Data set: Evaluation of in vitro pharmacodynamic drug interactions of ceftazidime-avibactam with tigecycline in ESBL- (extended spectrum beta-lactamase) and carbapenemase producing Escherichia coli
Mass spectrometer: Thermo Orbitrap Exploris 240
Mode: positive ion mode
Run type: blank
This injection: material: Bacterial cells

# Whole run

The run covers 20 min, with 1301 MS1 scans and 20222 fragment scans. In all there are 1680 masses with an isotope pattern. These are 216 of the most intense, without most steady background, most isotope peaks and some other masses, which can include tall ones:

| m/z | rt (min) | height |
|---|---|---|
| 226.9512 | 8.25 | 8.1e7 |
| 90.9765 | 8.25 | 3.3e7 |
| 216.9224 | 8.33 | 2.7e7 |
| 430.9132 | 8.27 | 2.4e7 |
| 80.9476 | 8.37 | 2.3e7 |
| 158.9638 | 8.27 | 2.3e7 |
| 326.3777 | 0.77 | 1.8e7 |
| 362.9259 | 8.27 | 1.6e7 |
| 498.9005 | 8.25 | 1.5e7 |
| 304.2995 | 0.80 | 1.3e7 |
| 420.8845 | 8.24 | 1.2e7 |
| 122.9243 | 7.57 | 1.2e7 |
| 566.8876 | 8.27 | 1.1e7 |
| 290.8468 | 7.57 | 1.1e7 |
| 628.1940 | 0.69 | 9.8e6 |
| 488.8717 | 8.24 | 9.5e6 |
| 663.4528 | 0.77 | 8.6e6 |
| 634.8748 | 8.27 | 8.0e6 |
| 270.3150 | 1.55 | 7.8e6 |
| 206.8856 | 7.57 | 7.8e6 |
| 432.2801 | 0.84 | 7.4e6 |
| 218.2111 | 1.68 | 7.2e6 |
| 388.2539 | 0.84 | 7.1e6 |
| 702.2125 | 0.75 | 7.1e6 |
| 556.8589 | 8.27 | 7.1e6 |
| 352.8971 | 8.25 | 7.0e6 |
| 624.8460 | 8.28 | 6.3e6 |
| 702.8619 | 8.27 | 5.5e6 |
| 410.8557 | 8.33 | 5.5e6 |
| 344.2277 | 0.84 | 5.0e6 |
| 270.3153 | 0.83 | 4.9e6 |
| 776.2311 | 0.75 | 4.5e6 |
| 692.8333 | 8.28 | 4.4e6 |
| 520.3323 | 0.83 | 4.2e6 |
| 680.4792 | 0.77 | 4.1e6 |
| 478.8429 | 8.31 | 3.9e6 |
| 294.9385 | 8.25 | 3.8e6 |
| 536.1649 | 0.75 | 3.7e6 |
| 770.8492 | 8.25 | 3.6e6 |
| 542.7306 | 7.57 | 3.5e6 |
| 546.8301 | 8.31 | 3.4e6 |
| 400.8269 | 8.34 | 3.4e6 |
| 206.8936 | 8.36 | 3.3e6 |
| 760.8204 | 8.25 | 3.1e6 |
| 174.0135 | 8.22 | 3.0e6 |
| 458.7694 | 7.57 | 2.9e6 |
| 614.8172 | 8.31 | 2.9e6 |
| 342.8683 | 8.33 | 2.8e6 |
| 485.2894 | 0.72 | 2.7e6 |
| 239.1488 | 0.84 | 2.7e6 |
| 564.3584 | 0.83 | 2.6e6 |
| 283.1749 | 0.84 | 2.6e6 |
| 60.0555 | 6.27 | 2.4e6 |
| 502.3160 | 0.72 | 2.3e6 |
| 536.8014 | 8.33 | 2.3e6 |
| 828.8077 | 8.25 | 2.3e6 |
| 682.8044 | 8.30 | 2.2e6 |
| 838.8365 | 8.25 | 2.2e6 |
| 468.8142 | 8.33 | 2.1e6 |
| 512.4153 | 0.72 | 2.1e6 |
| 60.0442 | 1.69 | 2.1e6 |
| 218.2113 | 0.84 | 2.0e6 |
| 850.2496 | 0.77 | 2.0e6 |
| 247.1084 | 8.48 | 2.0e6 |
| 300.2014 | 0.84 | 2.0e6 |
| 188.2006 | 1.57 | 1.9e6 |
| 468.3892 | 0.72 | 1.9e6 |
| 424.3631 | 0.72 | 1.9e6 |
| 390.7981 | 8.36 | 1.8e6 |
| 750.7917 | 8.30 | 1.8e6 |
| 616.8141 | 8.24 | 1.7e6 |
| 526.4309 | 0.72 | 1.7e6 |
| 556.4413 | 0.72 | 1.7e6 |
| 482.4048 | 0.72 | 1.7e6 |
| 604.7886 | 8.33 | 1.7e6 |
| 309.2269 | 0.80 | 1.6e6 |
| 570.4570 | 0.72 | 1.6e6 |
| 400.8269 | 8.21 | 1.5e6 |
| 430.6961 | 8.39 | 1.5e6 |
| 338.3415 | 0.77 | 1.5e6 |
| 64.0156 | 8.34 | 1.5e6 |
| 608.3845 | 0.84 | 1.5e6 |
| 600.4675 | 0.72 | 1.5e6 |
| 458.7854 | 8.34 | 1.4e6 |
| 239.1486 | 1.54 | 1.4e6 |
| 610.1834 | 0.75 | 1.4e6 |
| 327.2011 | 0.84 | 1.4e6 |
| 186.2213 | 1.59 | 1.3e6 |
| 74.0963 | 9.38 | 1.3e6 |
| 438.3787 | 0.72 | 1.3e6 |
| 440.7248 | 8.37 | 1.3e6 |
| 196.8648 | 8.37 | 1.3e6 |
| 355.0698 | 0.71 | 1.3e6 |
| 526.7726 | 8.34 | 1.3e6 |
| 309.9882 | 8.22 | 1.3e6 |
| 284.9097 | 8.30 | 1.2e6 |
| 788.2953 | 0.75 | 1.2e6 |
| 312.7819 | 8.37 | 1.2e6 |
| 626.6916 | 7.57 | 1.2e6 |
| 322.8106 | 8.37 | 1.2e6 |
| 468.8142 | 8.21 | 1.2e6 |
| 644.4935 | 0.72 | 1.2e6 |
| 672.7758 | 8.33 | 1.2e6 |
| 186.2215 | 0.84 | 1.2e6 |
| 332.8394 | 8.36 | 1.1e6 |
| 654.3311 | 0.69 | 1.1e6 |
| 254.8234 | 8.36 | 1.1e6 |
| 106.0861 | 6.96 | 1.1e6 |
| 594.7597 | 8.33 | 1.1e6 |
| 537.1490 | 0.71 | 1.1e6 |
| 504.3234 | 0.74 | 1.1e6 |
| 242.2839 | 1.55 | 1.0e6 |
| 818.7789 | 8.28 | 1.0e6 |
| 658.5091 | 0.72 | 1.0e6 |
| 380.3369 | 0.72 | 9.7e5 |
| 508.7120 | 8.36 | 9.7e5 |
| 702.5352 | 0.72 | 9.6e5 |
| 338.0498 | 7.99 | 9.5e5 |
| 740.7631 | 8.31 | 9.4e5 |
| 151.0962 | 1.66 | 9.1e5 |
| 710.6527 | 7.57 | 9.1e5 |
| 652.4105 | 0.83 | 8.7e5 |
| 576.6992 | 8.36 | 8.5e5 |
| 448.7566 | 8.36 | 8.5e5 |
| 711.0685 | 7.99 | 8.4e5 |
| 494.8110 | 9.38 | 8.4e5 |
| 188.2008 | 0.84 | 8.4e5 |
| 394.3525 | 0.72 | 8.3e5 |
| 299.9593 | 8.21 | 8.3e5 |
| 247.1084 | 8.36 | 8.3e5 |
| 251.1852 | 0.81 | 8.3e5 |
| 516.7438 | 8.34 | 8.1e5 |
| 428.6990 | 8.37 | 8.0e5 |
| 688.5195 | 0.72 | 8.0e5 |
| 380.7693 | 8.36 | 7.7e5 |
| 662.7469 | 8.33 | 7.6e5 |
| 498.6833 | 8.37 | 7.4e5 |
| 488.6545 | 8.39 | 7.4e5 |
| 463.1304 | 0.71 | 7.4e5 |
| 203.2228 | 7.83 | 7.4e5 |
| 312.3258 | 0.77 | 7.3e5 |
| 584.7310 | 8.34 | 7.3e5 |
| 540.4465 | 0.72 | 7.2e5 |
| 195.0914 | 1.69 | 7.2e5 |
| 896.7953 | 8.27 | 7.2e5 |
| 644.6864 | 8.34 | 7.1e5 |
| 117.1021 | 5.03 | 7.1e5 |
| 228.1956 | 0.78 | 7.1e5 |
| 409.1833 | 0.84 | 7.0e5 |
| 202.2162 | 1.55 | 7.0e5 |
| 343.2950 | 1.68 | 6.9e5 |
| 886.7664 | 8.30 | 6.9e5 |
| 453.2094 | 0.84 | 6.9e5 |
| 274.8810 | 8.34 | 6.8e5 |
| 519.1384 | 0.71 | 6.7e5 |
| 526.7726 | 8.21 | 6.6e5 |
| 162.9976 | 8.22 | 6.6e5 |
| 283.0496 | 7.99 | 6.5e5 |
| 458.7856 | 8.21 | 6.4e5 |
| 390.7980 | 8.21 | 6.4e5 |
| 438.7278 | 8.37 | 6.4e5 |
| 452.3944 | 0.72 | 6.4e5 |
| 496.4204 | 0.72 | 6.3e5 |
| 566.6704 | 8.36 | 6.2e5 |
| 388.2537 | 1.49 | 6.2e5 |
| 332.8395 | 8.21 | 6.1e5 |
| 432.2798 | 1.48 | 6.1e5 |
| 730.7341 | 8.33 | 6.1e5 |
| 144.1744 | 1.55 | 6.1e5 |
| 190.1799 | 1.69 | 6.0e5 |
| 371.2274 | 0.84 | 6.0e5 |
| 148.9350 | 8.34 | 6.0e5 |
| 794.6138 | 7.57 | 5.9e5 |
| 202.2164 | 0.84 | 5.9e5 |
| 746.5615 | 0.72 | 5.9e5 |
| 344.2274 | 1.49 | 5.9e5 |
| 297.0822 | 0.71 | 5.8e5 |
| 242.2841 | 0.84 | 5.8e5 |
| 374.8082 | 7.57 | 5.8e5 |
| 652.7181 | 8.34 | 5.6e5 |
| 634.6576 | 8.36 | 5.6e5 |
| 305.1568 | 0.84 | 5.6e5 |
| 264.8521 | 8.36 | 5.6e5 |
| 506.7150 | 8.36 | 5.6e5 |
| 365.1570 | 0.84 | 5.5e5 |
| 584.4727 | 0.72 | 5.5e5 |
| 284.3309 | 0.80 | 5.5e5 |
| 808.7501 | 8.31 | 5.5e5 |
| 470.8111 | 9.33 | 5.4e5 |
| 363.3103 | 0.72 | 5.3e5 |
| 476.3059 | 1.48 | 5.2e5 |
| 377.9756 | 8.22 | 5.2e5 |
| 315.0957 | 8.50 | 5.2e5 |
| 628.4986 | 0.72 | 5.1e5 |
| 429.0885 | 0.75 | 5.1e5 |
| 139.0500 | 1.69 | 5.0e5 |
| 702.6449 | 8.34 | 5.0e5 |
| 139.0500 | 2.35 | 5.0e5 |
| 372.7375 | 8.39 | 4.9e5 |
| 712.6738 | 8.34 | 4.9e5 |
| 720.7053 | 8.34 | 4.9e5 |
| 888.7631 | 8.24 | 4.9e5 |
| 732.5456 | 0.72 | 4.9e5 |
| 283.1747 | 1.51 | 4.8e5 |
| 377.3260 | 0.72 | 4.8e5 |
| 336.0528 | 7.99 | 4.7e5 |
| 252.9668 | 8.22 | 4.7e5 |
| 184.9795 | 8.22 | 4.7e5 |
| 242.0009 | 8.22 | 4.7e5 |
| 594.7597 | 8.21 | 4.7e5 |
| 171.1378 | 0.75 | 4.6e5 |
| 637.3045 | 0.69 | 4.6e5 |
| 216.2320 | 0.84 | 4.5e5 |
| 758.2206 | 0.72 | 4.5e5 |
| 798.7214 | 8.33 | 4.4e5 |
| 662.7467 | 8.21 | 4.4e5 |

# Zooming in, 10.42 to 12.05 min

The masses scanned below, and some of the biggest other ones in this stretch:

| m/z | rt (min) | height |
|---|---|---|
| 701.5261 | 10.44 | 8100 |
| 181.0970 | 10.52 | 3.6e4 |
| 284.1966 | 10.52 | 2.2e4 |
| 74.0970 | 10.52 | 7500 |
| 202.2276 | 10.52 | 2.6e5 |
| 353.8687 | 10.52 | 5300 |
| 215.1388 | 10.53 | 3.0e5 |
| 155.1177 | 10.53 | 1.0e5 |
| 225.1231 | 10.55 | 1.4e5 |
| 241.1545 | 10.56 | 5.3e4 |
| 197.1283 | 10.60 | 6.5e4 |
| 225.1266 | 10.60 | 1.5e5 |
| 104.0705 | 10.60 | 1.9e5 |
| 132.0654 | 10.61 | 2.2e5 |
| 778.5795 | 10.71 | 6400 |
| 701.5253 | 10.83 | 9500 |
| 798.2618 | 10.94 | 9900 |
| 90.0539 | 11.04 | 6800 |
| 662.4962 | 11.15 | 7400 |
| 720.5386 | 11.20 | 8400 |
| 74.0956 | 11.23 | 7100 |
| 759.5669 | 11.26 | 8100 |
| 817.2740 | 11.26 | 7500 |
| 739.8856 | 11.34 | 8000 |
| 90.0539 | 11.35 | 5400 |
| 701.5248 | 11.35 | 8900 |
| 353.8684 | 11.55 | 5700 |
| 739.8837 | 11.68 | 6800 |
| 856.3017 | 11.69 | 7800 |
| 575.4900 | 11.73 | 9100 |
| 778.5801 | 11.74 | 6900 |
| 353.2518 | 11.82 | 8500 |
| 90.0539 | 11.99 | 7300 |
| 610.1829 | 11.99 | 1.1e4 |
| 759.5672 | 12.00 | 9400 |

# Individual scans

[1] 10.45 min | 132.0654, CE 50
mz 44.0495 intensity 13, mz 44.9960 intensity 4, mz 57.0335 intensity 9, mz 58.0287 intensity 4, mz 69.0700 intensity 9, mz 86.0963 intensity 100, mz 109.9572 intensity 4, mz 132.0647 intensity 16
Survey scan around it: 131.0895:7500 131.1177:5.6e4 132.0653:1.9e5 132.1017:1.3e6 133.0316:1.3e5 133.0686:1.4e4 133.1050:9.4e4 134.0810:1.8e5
The ion is C5H10NO3+. Some main peaks are unassigned, so the spectrum may be mixed. The spectrum may be mixed.

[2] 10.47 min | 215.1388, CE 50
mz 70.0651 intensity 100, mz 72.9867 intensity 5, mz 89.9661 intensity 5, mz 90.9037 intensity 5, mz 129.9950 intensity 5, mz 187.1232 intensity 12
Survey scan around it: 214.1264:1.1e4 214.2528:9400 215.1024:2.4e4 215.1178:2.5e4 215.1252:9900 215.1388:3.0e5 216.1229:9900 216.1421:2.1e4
Tentative composition C10H19N2O3+.
Peak assignments: 70.0651: C4H8N+

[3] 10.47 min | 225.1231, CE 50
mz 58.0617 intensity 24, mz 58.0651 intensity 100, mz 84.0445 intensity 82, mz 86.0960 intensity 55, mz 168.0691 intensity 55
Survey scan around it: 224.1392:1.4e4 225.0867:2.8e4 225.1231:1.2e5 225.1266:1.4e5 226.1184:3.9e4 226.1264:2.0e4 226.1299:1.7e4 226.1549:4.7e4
Tentative composition C11H17N2O3+. The spectrum may be mixed.
Peak assignments: 58.0651: C3H8N+; 84.0445: C4H6NO+; 86.0960: C5H12N+

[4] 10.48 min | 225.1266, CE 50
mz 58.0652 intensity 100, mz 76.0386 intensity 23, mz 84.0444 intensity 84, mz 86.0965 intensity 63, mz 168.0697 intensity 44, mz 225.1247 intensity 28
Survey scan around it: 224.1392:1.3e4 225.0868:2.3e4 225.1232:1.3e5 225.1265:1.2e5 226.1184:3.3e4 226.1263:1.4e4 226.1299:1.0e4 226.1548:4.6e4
Tentative composition C8H21N2O3S+. The spectrum may be mixed.
Peak assignments: 58.0652: C3H8N+; 76.0386: C2H6NO2+; 84.0444: C4H6NO+; 86.0965: C5H12N+; 168.0697: C5H14NO3S+ (loss of C3H7N); 225.1247: C8H21N2O3S+ (precursor)
Chance of each structure for C8H21N2O3S [M]+: 3-aminopropyl-dimethyl-(3-sulfopropyl)azanium, C[N+](C)(CCCN)CCCS(=O)(=O)O 24%; other 76%

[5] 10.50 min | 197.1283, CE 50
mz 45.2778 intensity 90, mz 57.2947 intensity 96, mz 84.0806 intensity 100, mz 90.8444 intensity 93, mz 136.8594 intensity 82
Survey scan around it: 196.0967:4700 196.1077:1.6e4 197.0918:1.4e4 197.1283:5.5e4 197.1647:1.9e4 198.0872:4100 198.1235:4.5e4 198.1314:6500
The ion is C10H17N2O2+. Possibly formed in the source. Some main peaks are unassigned, so the spectrum may be mixed.

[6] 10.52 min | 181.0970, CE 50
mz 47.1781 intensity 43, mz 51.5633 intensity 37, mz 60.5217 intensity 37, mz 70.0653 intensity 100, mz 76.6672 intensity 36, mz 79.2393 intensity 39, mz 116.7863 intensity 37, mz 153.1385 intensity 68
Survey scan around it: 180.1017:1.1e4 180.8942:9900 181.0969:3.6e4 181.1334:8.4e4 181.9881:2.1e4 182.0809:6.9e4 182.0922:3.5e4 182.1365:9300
Tentative composition C9H13N2O2+. Some main peaks are unassigned, so the spectrum may be mixed. The spectrum may be mixed.

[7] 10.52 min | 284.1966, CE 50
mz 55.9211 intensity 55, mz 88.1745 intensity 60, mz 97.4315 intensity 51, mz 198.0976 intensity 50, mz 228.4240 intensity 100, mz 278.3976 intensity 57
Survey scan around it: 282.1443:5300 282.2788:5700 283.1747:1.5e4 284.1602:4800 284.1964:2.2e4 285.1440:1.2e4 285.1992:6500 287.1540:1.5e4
Tentative composition C14H26N3O3+. This ion alone may not settle the call. Some main peaks are unassigned, so the spectrum may be mixed.

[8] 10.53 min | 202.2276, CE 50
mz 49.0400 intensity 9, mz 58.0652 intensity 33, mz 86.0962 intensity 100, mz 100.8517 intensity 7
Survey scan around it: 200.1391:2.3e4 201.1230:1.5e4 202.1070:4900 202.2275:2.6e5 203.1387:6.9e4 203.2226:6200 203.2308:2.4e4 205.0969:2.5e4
C11H28N3+; most likely C11H27N3 as [M+H]+. No structure assigned.
Peak assignments: 58.0652: C3H8N+; 86.0962: C5H12N+
Chance of each structure for C11H27N3 [M+H]+: 2,6,10-Trimethyl-2,6,10-triazaundecane, CN(C)CCCN(C)CCCN(C)C 37%; other 63%

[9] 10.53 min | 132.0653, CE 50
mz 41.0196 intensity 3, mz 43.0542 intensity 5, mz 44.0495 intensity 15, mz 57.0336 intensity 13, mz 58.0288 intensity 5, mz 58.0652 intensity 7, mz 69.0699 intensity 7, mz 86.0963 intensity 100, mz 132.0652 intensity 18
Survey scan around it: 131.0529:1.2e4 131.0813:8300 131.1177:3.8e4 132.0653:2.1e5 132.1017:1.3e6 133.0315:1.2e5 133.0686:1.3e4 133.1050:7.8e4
The ion is C5H10NO3+. Some main peaks are unassigned, so the spectrum may be mixed. The spectrum may be mixed.

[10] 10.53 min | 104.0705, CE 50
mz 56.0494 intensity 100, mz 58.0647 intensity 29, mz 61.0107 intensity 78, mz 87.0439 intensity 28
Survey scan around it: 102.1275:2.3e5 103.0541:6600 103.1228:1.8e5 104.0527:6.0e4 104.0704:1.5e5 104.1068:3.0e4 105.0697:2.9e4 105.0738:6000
C4H10NO2+; most likely C4H9NO2 as [M+H]+. No structure assigned.
Peak assignments: 56.0494: C3H6N+ (loss of CH4O2); 58.0647: C3H8N+ (loss of CH2O2); 87.0439: C4H7O2+ (loss of NH3)
Chance of each structure for C4H9NO2 [M+H]+: (3-aminooxetan-3-yl)methanol, NC1(CO)COC1 11%; other 89%

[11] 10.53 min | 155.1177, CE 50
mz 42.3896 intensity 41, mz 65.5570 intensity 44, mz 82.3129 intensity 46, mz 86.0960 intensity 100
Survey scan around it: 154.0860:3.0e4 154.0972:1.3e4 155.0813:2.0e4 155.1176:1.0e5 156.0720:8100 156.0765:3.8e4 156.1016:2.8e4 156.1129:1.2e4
The ion is C8H15N2O+. This scan alone may not settle the call. Some main peaks are unassigned, so the spectrum may be mixed.

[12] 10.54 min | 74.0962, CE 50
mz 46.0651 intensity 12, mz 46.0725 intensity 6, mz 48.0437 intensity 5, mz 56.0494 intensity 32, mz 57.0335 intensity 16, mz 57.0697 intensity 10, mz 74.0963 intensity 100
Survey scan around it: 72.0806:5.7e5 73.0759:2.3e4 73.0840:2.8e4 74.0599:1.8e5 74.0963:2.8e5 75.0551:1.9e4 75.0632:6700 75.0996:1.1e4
C4H12N+; most likely C4H11N as [M+H]+. No structure assigned.

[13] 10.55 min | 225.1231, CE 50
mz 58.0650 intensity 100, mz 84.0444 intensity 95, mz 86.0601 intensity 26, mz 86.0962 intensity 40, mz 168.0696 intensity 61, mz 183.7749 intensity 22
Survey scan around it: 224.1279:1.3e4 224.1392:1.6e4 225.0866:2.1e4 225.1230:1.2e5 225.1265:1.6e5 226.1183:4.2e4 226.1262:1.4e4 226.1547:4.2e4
The ion is C11H17N2O3+. This scan alone may not settle the call. The spectrum may be mixed.
Peak assignments: 58.0650: C3H8N+; 84.0444: C4H6NO+; 86.0601: C4H8NO+; 86.0962: C5H12N+

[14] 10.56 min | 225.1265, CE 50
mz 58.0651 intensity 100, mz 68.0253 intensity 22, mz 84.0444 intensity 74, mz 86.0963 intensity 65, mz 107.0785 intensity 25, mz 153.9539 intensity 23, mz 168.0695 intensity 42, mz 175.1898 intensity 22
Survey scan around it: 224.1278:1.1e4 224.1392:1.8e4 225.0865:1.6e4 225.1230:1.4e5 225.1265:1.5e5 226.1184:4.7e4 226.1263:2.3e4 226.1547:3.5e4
Tentative composition C8H21N2O3S+. The spectrum may be mixed.
Peak assignments: 58.0651: C3H8N+; 84.0444: C4H6NO+; 86.0963: C5H12N+; 168.0695: C5H14NO3S+ (loss of C3H7N)
Chance of each structure for C8H21N2O3S [M]+: 3-aminopropyl-dimethyl-(3-sulfopropyl)azanium, C[N+](C)(CCCN)CCCS(=O)(=O)O 24%; other 76%

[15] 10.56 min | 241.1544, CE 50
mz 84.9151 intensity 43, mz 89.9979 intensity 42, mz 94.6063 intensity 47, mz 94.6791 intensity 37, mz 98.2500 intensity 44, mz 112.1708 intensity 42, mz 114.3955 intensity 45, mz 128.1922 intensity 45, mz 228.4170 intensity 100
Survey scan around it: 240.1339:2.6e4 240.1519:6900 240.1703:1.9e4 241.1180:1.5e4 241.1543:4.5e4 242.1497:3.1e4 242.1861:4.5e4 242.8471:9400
The ion is C12H21N2O3+. This scan alone may not settle the call. Some main peaks are unassigned, so the spectrum may be mixed.

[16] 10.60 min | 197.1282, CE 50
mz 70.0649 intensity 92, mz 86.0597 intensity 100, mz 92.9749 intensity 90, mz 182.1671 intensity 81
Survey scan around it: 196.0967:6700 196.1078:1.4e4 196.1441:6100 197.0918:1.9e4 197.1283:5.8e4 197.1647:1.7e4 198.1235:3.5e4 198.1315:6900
C10H17N2O2+; most likely C10H16N2O2 as [M+H]+. No structure assigned.
Peak assignments: 70.0649: C4H8N+; 86.0597: C4H8NO+

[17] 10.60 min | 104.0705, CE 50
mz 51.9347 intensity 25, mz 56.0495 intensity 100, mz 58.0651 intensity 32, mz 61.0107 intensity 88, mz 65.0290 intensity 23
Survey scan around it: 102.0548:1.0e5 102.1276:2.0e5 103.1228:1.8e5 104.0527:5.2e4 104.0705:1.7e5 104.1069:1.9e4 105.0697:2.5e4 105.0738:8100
The ion is C4H10NO2+. This scan alone may not settle the call.

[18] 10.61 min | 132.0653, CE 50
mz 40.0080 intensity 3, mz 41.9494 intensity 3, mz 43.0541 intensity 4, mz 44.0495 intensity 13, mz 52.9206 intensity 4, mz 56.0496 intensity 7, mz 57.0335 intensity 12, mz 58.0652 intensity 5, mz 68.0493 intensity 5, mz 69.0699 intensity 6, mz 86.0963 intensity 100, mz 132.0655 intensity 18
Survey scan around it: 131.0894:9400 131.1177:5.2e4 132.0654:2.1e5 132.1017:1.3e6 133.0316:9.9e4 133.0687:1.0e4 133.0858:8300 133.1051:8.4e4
The ion is C5H10NO3+. Some main peaks are unassigned, so the spectrum may be mixed. The spectrum may be mixed.

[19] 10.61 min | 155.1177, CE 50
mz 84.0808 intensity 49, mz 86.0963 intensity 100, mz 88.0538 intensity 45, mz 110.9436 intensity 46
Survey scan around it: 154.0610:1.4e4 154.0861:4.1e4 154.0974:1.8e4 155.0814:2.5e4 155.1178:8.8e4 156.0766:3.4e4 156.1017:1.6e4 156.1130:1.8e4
The ion is C8H15N2O+.
Peak assignments: 84.0808: C5H10N+ (loss of C3H5NO); 86.0963: C5H12N+ (loss of C3H3NO)

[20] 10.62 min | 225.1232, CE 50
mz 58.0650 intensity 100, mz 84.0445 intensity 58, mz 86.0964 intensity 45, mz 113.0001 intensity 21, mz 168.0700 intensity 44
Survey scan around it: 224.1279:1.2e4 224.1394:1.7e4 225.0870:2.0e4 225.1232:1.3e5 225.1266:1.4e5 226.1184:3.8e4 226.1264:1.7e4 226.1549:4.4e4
The ion is C11H17N2O3+. This scan alone may not settle the call. The spectrum may be mixed.
Peak assignments: 58.0650: C3H8N+; 84.0445: C4H6NO+; 86.0964: C5H12N+

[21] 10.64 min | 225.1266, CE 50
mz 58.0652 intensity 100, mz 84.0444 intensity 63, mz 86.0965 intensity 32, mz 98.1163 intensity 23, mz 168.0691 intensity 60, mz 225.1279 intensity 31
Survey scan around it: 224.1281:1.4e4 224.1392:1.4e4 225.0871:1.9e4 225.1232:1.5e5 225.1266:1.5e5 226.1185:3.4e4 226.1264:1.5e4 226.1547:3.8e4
Tentative composition C8H21N2O3S+. The spectrum may be mixed.
Peak assignments: 58.0652: C3H8N+; 84.0444: C4H6NO+; 86.0965: C5H12N+; 168.0691: C5H14NO3S+ (loss of C3H7N); 225.1279: C8H21N2O3S+ (precursor)
Chance of each structure for C8H21N2O3S [M]+: 3-aminopropyl-dimethyl-(3-sulfopropyl)azanium, C[N+](C)(CCCN)CCCS(=O)(=O)O 24%; other 76%

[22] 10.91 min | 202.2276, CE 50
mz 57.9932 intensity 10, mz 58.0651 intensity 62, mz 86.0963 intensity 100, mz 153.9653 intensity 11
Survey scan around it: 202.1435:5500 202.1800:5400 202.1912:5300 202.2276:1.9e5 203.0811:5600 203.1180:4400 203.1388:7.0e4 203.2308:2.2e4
The ion is C11H28N3+.
Peak assignments: 58.0651: C3H8N+; 86.0963: C5H12N+
Chance of each structure for C11H27N3 [M+H]+: 2,6,10-Trimethyl-2,6,10-triazaundecane, CN(C)CCCN(C)CCCN(C)C 30%; other 70%

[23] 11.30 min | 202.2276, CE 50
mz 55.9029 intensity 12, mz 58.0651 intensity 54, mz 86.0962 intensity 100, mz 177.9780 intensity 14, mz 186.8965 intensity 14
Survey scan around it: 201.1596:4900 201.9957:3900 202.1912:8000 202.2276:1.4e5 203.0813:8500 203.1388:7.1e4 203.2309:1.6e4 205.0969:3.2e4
The ion is C11H28N3+.
Peak assignments: 58.0651: C3H8N+; 86.0962: C5H12N+
Chance of each structure for C11H27N3 [M+H]+: 2,6,10-Trimethyl-2,6,10-triazaundecane, CN(C)CCCN(C)CCCN(C)C 34%; N-ethyl-n-[3-(propylamino)propyl]propane-1,3-diamine, CCCNCCCNCCCNCC 4%; other 62%

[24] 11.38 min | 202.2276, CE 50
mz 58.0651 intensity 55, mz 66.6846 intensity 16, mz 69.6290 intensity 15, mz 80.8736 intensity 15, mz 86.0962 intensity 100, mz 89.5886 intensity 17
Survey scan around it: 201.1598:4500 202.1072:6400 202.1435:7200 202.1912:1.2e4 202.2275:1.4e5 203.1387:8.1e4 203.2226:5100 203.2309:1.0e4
C11H28N3+; most likely C11H27N3 as [M+H]+. No structure assigned. Class: Organonitrogen compounds.
Peak assignments: 58.0651: C3H8N+; 86.0962: C5H12N+
Chance of each structure for C11H27N3 [M+H]+: 2,6,10-Trimethyl-2,6,10-triazaundecane, CN(C)CCCN(C)CCCN(C)C 29%; other 71%

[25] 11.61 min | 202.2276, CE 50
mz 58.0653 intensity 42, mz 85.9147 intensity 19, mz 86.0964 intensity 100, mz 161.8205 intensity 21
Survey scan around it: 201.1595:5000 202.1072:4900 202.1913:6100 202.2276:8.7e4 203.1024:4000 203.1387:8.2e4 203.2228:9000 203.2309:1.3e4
The ion is C11H28N3+.
Peak assignments: 58.0653: C3H8N+; 86.0964: C5H12N+
Chance of each structure for C11H27N3 [M+H]+: 2,6,10-Trimethyl-2,6,10-triazaundecane, CN(C)CCCN(C)CCCN(C)C 35%; other 65%

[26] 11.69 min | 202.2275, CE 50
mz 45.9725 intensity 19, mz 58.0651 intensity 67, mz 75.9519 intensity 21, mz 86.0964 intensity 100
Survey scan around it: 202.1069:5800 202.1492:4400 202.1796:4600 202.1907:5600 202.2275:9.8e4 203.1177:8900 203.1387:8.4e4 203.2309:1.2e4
The ion is C11H28N3+.
Peak assignments: 58.0651: C3H8N+; 86.0964: C5H12N+
Chance of each structure for C11H27N3 [M+H]+: 2,6,10-Trimethyl-2,6,10-triazaundecane, CN(C)CCCN(C)CCCN(C)C 34%; N-ethyl-n-[3-(propylamino)propyl]propane-1,3-diamine, CCCNCCCNCCCNCC 5%; other 61%

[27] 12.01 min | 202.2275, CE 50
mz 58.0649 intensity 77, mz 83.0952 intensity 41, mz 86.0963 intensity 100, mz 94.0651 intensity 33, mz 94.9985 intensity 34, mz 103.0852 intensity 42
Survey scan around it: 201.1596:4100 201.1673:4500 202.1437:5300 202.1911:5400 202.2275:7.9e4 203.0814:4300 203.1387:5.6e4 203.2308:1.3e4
Tentative composition C11H28N3+.
Peak assignments: 58.0649: C3H8N+; 86.0963: C5H12N+

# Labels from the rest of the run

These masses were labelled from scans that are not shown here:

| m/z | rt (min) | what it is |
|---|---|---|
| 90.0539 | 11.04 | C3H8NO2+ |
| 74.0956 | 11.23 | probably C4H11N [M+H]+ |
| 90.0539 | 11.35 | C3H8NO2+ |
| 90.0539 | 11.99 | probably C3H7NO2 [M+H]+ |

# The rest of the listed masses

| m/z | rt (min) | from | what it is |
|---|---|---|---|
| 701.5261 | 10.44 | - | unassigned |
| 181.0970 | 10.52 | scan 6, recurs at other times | tentatively C9H13N2O2+ (the spectrum may be mixed) (perhaps background, or a peak's tail) |
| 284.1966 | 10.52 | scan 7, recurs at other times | tentatively C14H26N3O3+ (the spectrum may be mixed) (perhaps background, or a peak's tail) |
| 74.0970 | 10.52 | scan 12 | probably C4H11N [M+H]+ |
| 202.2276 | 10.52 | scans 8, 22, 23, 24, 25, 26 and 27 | probably C11H27N3 [M+H]+ |
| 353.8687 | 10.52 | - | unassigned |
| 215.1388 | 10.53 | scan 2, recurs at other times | tentatively C10H19N2O3+ (perhaps background, or a peak's tail) |
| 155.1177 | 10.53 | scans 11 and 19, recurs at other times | probably C8H15N2O+ (the spectrum may be mixed) (perhaps background, or a peak's tail) |
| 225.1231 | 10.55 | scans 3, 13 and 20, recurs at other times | tentatively C11H17N2O3+ (the spectrum may be mixed) (perhaps background, or a peak's tail) |
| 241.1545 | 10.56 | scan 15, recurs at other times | probably C12H21N2O3+ (the spectrum may be mixed) (perhaps background, or a peak's tail) |
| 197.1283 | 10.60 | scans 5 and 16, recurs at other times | probably C10H16N2O2 [M+H]+ (perhaps background, or a peak's tail) |
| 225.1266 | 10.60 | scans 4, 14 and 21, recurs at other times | tentatively C8H21N2O3S+ (the spectrum may be mixed) (perhaps background, or a peak's tail) |
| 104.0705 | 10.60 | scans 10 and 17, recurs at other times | probably C4H9NO2 [M+H]+ (perhaps background, or a peak's tail) |
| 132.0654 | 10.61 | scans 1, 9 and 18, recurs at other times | probably C5H10NO3+ (the spectrum may be mixed) (perhaps background, or a peak's tail) |
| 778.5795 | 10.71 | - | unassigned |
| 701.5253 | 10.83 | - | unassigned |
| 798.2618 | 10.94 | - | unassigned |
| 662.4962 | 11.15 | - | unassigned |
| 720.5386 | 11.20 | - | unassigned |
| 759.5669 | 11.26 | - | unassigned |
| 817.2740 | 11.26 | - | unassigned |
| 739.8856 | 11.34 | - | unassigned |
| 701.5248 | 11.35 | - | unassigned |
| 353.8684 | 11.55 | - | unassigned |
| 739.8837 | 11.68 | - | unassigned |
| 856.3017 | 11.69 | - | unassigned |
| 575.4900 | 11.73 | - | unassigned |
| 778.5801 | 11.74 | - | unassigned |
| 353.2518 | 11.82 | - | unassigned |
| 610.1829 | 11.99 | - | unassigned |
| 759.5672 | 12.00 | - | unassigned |